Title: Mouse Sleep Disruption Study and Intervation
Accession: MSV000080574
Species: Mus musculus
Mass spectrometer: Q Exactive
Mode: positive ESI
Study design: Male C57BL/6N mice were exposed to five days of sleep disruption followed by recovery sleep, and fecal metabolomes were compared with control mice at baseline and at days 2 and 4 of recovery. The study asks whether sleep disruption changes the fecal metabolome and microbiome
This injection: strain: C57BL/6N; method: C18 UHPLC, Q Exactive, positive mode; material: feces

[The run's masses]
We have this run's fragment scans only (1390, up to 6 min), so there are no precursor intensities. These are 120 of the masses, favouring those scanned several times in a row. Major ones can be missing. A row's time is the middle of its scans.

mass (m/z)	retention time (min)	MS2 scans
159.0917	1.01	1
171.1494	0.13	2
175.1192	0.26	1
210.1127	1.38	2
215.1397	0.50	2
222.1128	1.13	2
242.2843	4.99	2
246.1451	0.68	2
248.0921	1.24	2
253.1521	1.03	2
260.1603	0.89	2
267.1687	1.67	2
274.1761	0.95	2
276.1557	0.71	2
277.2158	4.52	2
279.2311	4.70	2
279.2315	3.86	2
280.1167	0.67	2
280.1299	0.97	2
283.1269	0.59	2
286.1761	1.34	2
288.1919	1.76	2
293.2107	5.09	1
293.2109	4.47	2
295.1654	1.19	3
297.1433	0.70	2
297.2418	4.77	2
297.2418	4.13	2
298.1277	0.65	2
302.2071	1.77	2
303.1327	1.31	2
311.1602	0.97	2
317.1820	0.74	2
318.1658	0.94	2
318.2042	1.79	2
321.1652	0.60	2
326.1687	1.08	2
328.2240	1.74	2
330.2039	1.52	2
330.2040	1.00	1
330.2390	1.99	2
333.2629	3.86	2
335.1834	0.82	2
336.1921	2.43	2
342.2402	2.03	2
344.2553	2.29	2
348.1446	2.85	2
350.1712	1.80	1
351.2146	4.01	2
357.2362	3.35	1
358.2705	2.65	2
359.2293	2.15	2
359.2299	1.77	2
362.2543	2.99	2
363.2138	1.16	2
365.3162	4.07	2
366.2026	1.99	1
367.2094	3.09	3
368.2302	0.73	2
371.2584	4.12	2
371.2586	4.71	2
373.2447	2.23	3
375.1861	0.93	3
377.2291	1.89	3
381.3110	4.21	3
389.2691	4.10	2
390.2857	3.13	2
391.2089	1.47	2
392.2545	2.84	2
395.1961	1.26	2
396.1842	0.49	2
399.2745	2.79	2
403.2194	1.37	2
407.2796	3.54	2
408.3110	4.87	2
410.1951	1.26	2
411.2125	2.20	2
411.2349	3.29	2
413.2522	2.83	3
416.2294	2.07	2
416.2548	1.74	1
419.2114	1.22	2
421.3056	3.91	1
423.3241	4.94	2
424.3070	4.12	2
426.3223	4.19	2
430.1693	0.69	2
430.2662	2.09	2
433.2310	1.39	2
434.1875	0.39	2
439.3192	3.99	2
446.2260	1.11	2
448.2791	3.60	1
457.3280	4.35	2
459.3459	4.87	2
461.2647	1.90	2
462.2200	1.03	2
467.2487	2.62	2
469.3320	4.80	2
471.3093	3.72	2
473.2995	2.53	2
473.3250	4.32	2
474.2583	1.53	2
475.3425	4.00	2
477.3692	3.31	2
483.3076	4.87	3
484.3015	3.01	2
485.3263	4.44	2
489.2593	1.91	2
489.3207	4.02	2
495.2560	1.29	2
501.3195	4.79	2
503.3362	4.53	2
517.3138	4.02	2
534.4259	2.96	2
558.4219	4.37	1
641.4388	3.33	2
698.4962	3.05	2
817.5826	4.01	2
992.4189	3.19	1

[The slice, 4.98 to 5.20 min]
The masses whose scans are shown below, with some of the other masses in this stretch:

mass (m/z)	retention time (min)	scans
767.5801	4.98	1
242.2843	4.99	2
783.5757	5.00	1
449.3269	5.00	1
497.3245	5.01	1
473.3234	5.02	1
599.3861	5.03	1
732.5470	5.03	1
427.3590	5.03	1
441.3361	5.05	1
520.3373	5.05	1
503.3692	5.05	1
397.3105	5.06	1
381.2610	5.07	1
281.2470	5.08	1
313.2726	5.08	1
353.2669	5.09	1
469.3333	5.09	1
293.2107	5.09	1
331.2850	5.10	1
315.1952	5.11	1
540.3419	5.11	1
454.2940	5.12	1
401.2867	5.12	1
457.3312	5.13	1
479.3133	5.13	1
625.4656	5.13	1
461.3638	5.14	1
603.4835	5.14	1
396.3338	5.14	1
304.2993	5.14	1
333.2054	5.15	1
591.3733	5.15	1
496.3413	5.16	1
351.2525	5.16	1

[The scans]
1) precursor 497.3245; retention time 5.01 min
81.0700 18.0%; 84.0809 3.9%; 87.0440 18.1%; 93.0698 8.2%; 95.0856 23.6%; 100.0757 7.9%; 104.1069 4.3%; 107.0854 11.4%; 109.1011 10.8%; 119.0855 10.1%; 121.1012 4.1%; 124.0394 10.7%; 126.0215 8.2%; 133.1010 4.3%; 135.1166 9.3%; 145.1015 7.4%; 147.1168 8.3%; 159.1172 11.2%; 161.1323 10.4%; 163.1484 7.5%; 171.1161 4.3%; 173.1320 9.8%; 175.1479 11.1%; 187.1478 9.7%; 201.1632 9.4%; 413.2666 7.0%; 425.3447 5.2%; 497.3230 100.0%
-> By mass alone: 163.1484 C12H19+, 161.1323 C12H17+, 159.1172 C12H15+, 147.1168 C11H15+, 145.1015 C11H13+, 135.1166 C10H15+, 133.1010 C10H13+, 121.1012 C9H13+, 119.0855 C9H11+, 109.1011 C8H13+, 107.0854 C8H11+, 104.1069 C5H14NO+, 95.0856 C7H11+, 93.0698 C7H9+, 87.0440 C4H7O2+, 84.0809 C5H10N+, 81.0700 C6H9+. Commonly read as 104.1069 (choline), 84.0809 (lysine or pipecolate immonium), though other structures fit. Candidate ion formulas, none certain: C26H45N2O7+, score 0.18.

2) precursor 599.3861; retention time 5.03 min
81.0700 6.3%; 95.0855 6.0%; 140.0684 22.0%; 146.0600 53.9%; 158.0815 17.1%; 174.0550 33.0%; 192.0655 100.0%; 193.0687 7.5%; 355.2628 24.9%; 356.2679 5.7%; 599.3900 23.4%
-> By mass alone: 95.0855 C7H11+, 81.0700 C6H9+.

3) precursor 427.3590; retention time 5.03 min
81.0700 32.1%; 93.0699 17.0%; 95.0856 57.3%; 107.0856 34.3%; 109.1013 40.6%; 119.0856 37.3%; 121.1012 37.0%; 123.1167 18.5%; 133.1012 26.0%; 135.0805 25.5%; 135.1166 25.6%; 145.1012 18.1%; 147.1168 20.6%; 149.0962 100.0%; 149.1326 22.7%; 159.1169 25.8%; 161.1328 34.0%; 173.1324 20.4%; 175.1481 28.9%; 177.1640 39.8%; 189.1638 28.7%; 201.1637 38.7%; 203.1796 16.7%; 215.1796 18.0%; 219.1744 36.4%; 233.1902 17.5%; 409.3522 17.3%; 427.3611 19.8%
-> By mass alone: 173.1324 C13H17+, 161.1328 C12H17+, 159.1169 C12H15+, 149.1326 C11H17+, 147.1168 C11H15+, 145.1012 C11H13+, 135.1166 C10H15+, 133.1012 C10H13+, 123.1167 C9H15+, 121.1012 C9H13+, 119.0856 C9H11+, 109.1013 C8H13+, 107.0856 C8H11+, 95.0856 C7H11+, 93.0699 C7H9+, 81.0700 C6H9+.

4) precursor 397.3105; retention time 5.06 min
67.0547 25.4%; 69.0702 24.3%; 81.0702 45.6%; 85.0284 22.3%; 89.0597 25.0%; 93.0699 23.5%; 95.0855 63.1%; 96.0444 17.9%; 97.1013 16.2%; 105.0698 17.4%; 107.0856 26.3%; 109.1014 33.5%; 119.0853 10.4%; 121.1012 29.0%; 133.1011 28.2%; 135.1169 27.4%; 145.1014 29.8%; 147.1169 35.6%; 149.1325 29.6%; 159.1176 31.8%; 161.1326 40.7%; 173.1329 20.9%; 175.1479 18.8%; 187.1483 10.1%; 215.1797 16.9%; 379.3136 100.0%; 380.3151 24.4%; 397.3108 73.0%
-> The ion is C27H41O2+. Class: Steroids and steroid derivatives.
Peaks: 397.3108 = precursor; 215.1797 = C16H23+; 187.1483 = C14H19+; 175.1479 = C13H19+; 173.1329 = C13H17+; 161.1326 = C12H17+; 159.1176 = C12H15+; 149.1325 = C11H17+; 147.1169 = C11H15+; 145.1014 = C11H13+; 135.1169 = C10H15+; 133.1011 = C10H13+; 121.1012 = C9H13+; 119.0853 = C9H11+; 109.1014 = C8H13+; 107.0856 = C8H11+; 105.0698 = C8H9+; 97.1013 = C7H13+; 95.0855 = C7H11+; 93.0699 = C7H9+; 85.0284 = C4H5O2+; 81.0702 = C6H9+; 69.0702 = C5H9+; 67.0547 = C5H7+
Candidates, with the chance of each: 3beta,7alpha-Dihydroxy-5-cholestenoate, CC(CCCC(C)C1CCC2C3C(O)C=C4CC(O)CCC4(C)C3CCC12C)C(=O)O as [M+H-2H2O]+ 0.22; CC(CCCC(C)C1CCC2C3C=CC4=CC(O)CCC4(C)C3CCC12C)C(=O)O as [M+H-H2O]+ 0.04; 3beta,4beta-dihydroxycholest-5-en-26-oate, CC(CCCC(C)C1CCC2C3CC=C4C(O)C(O)CCC4(C)C3CCC12C)C(=O)O as [M+H-2H2O]+ 0.04; other 0.70

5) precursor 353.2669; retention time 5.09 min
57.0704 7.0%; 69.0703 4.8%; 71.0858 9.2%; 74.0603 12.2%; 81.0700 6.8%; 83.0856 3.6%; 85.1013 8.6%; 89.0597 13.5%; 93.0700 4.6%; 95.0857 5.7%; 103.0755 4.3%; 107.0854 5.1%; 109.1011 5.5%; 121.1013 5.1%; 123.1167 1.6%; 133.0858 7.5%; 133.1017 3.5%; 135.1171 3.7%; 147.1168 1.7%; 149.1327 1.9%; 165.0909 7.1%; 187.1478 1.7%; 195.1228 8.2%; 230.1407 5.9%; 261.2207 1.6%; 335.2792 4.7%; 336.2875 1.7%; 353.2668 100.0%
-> Tentative composition C19H38NaO4+.
Peaks: 353.2668 = precursor; 187.1478 = C14H19+; 149.1327 = C11H17+; 147.1168 = C11H15+; 135.1171 = C10H15+; 133.1017 = C10H13+; 123.1167 = C9H15+; 121.1013 = C9H13+; 109.1011 = C8H13+; 107.0854 = C8H11+; 103.0755 = C5H11O2+; 95.0857 = C7H11+; 93.0700 = C7H9+; 85.1013 = C6H13+; 83.0856 = C6H11+; 81.0700 = C6H9+; 71.0858 = C5H11+; 69.0703 = C5H9+; 57.0704 = C4H9+

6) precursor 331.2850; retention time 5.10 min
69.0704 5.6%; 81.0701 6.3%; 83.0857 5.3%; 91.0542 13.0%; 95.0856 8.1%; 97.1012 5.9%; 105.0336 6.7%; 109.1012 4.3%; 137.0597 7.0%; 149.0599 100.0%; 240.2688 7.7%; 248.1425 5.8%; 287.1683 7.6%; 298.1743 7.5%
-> Tentative composition C19H39O4+. A better scan would help confirm this.

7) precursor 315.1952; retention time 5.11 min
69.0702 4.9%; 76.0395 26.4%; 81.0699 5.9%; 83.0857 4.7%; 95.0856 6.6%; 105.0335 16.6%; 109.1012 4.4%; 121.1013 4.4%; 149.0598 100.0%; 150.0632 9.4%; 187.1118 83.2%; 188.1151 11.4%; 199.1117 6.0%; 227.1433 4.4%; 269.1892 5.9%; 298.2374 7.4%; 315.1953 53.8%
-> C20H27O3+; most likely C20H26O3 as [M+H]+. No structure assigned.
Peaks: 315.1953 = precursor; 269.1892 = C19H25O+ (CH2O2 lost); 227.1433 = C16H19O+ (C4H8O2 lost); 199.1117 = C14H15O+; 187.1118 = C13H15O+; 149.0598 = C9H9O2+; 121.1013 = C9H13+; 109.1012 = C8H13+; 105.0335 = C7H5O+; 95.0856 = C7H11+; 83.0857 = C6H11+; 81.0699 = C6H9+; 69.0702 = C5H9+
Candidates for C20H26O3 [M+H]+, with the chance of each: CC(C)c1ccc2c(c1)C(=O)CC1C(C)(C(=O)O)CCCC21C 0.25; CC(C)c1ccc2c(c1)C(=O)CC1C(C)(OC=O)CCCC21C 0.12; C=C(CO)c1ccc2c(c1)CCC1C(C)(C(=O)O)CCCC21C 0.07; Estradiol acetate, CC(=O)Oc1ccc2c(c1)CCC1C2CCC2(C)C(O)CCC12 0.05; CC(C)c1c(O)ccc2c1C=CC1C(C)(C(=O)O)CCCC21C 0.03; other 0.48

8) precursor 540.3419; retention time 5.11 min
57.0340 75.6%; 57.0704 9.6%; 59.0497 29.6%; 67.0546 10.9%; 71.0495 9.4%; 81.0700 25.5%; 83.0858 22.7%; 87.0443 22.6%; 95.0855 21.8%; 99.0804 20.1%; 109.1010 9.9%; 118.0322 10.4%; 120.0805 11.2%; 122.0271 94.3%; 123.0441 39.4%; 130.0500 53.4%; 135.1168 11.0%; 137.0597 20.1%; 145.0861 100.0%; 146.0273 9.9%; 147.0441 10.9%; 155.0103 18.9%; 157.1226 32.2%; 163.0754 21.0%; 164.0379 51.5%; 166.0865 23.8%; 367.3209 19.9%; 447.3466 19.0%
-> By mass alone: 135.1168 C10H15+, 130.0500 C5H8NO3+, 109.1010 C8H13+, 95.0855 C7H11+, 87.0443 C4H7O2+, 83.0858 C6H11+, 81.0700 C6H9+, 67.0546 C5H7+, 59.0497 C3H7O+, 57.0704 C4H9+, 57.0340 C3H5O+. Candidate ion formulas, none certain: C29H51NO6P+, score 0.20.

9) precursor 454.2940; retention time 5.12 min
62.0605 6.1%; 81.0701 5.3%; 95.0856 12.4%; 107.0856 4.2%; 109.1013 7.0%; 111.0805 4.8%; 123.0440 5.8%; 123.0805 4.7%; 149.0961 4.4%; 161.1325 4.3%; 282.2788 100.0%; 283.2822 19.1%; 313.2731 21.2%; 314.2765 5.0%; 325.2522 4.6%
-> A weak lead: LPE 16:0, C21H44NO7P, [M+H]+.
Peaks: 325.2522 = C16H38O4P+; 313.2731 = C19H37O3+; 282.2788 = C18H36NO+; 161.1325 = C12H17+; 149.0961 = C10H13O+; 123.0805 = C8H11O+; 123.0440 = C7H7O2+; 111.0805 = C7H11O+; 109.1013 = C8H13+; 107.0856 = C8H11+; 95.0856 = C7H11+; 81.0701 = C6H9+; 62.0605 = C2H8NO+

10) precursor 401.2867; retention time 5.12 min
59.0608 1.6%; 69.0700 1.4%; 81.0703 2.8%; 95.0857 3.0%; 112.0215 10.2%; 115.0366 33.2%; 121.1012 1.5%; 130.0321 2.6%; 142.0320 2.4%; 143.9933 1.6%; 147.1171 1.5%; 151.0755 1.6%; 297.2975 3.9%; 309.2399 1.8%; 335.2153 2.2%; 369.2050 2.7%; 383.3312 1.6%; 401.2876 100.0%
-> Tentative composition C20H42NaO6+.
Peaks: 401.2876 = precursor; 309.2399 = C17H34NaO3+ (C3H8O3 lost); 151.0755 = C9H11O2+; 147.1171 = C11H15+; 121.1012 = C9H13+; 115.0366 = C3H8NaO3+; 95.0857 = C7H11+; 81.0703 = C6H9+; 69.0700 = C5H9+

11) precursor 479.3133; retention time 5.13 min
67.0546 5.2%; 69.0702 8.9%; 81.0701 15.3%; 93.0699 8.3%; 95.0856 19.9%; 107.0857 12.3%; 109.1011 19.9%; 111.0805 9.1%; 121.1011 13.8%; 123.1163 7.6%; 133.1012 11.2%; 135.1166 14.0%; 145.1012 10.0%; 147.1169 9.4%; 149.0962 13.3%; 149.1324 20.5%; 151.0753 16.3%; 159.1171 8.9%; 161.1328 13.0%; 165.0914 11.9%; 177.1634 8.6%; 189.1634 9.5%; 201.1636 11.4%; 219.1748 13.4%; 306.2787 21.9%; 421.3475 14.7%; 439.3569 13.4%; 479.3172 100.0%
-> The ion is C29H44NaO4+. This ion alone may not settle the call.
Peaks: 479.3172 = precursor; 219.1748 = C15H23O+; 201.1636 = C15H21+; 189.1634 = C14H21+; 177.1634 = C13H21+; 165.0914 = C10H13O2+; 161.1328 = C12H17+; 159.1171 = C12H15+; 151.0753 = C9H11O2+; 149.1324 = C11H17+; 149.0962 = C10H13O+; 147.1169 = C11H15+; 145.1012 = C11H13+; 135.1166 = C10H15+; 133.1012 = C10H13+; 123.1163 = C9H15+; 121.1011 = C9H13+; 111.0805 = C7H11O+; 109.1011 = C8H13+; 107.0857 = C8H11+; 95.0856 = C7H11+; 93.0699 = C7H9+; 81.0701 = C6H9+; 69.0702 = C5H9+; 67.0546 = C5H7+

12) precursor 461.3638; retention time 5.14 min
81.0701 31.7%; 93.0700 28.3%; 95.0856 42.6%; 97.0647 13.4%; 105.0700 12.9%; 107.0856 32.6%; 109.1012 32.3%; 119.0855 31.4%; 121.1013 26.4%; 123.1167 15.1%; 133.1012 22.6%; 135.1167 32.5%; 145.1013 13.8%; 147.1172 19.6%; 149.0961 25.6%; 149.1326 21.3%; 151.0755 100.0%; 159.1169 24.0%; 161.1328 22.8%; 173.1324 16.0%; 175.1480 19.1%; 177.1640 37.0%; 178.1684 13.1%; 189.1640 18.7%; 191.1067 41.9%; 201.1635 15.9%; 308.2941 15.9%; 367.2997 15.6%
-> C29H49O4+; most likely C29H48O4 as [M+H]+. No structure assigned.
Peaks: 367.2997 = C26H39O+; 201.1635 = C15H21+; 191.1067 = C12H15O2+; 189.1640 = C14H21+; 177.1640 = C13H21+; 175.1480 = C13H19+; 173.1324 = C13H17+; 161.1328 = C12H17+; 159.1169 = C12H15+; 151.0755 = C9H11O2+; 149.1326 = C11H17+; 149.0961 = C10H13O+; 147.1172 = C11H15+; 145.1013 = C11H13+; 135.1167 = C10H15+; 133.1012 = C10H13+; 123.1167 = C9H15+; 121.1013 = C9H13+; 119.0855 = C9H11+; 109.1012 = C8H13+; 107.0856 = C8H11+; 105.0700 = C8H9+; 97.0647 = C6H9O+; 95.0856 = C7H11+; 93.0700 = C7H9+; 81.0701 = C6H9+

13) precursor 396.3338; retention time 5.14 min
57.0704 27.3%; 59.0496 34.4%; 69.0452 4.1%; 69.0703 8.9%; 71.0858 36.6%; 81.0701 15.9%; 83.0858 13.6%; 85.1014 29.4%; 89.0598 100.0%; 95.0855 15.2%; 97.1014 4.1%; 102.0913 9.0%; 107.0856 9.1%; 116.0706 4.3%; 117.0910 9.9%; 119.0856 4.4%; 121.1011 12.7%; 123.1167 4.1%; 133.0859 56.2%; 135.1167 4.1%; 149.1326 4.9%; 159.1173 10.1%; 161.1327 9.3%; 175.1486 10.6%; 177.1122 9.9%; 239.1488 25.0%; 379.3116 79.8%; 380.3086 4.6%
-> Tentative composition C20H46NO6+.
Peaks: 239.1488 = C10H23O6+; 177.1122 = C8H17O4+; 175.1486 = C13H19+; 161.1327 = C12H17+; 159.1173 = C12H15+; 149.1326 = C11H17+; 135.1167 = C10H15+; 133.0859 = C6H13O3+; 123.1167 = C9H15+; 121.1011 = C9H13+; 119.0856 = C9H11+; 117.0910 = C6H13O2+; 107.0856 = C8H11+; 97.1014 = C7H13+; 95.0855 = C7H11+; 89.0598 = C4H9O2+; 85.1014 = C6H13+; 83.0858 = C6H11+; 81.0701 = C6H9+; 71.0858 = C5H11+; 69.0703 = C5H9+; 59.0496 = C3H7O+; 57.0704 = C4H9+
Candidates for C20H42O6 [M+NH4]+, with the chance of each: 2-[2-[2-[2-(2-decoxyethoxy)ethoxy]ethoxy]ethoxy]ethanol, CCCCCCCCCCOCCOCCOCCOCCOCCO 0.06; CCCCCCCCC(C)OCCOCCOCCOCCOCCO 0.05; other 0.89

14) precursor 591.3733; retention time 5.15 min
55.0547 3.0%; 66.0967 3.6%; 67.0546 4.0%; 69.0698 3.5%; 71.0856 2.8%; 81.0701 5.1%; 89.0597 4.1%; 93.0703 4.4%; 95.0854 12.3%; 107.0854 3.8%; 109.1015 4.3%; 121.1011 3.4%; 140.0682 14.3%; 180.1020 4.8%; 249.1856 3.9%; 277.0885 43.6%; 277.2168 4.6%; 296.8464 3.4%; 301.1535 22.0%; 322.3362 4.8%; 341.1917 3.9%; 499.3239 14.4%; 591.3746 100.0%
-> By mass alone: 121.1011 C9H13+, 109.1015 C8H13+, 107.0854 C8H11+, 95.0854 C7H11+, 93.0703 C7H9+, 89.0597 C4H9O2+, 81.0701 C6H9+, 71.0856 C5H11+, 69.0698 C5H9+, 67.0546 C5H7+, 55.0547 C4H7+.

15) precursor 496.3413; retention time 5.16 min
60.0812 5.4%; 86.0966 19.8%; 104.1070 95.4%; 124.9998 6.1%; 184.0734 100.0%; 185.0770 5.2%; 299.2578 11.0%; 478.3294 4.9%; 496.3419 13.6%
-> Lipid: LPC 16:0 (C24H50NO7P, [M+H]+).
Peaks: 496.3419 = precursor; 478.3294 = C24H49NO6P+ (H2O lost); 299.2578 = C18H35O3+; 184.0734 = C5H15NO4P+; 124.9998 = C2H6O4P+; 104.1070 = C5H14NO+; 86.0966 = C5H12N+; 60.0812 = C3H10N+

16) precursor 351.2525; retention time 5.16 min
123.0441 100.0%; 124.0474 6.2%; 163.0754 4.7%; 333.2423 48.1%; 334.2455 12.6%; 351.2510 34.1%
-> Tentative composition C21H35O4+. A better scan would help confirm this.
Peaks: 351.2510 = precursor; 333.2423 = C21H33O3+ (H2O lost); 163.0754 = C10H11O2+; 123.0441 = C7H7O2+

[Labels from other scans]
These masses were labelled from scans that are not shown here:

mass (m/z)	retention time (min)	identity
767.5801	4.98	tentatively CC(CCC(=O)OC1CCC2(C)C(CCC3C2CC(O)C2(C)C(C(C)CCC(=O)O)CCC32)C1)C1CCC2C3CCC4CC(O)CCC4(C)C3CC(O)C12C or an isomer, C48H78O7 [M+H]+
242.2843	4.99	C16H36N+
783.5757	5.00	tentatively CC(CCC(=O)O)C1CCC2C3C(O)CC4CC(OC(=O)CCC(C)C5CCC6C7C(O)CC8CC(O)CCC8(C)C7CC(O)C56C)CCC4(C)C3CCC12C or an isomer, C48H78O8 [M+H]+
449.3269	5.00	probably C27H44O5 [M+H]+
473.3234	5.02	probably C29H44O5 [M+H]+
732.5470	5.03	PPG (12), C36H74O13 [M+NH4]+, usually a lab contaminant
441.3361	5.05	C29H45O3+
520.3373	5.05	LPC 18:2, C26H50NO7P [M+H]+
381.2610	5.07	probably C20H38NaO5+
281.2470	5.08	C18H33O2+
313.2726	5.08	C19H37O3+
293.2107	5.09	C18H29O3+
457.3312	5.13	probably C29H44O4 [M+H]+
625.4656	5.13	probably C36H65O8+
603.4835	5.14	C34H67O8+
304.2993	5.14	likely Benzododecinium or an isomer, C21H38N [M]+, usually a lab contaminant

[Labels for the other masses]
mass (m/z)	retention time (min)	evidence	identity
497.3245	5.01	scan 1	unknown
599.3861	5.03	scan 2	unknown
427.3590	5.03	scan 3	unknown
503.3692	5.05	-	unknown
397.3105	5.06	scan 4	C27H41O2+
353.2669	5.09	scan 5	tentatively C19H38NaO4+
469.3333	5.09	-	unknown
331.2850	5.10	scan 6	tentatively C19H39O4+
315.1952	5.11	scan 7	probably C20H26O3 [M+H]+
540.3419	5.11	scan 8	unknown
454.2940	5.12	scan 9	tentatively LPE 16:0, C21H44NO7P [M+H]+
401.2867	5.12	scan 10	tentatively C20H42NaO6+
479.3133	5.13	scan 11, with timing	probably C29H44NaO4+, though it may just be [M+H-NH3]+ of the molecule that gives 496.3413 (LPC 16:0)
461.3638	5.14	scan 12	probably C29H48O4 [M+H]+
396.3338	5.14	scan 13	tentatively C20H46NO6+
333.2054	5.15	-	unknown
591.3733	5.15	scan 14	unknown
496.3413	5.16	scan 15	LPC 16:0, C24H50NO7P [M+H]+
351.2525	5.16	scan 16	tentatively C21H35O4+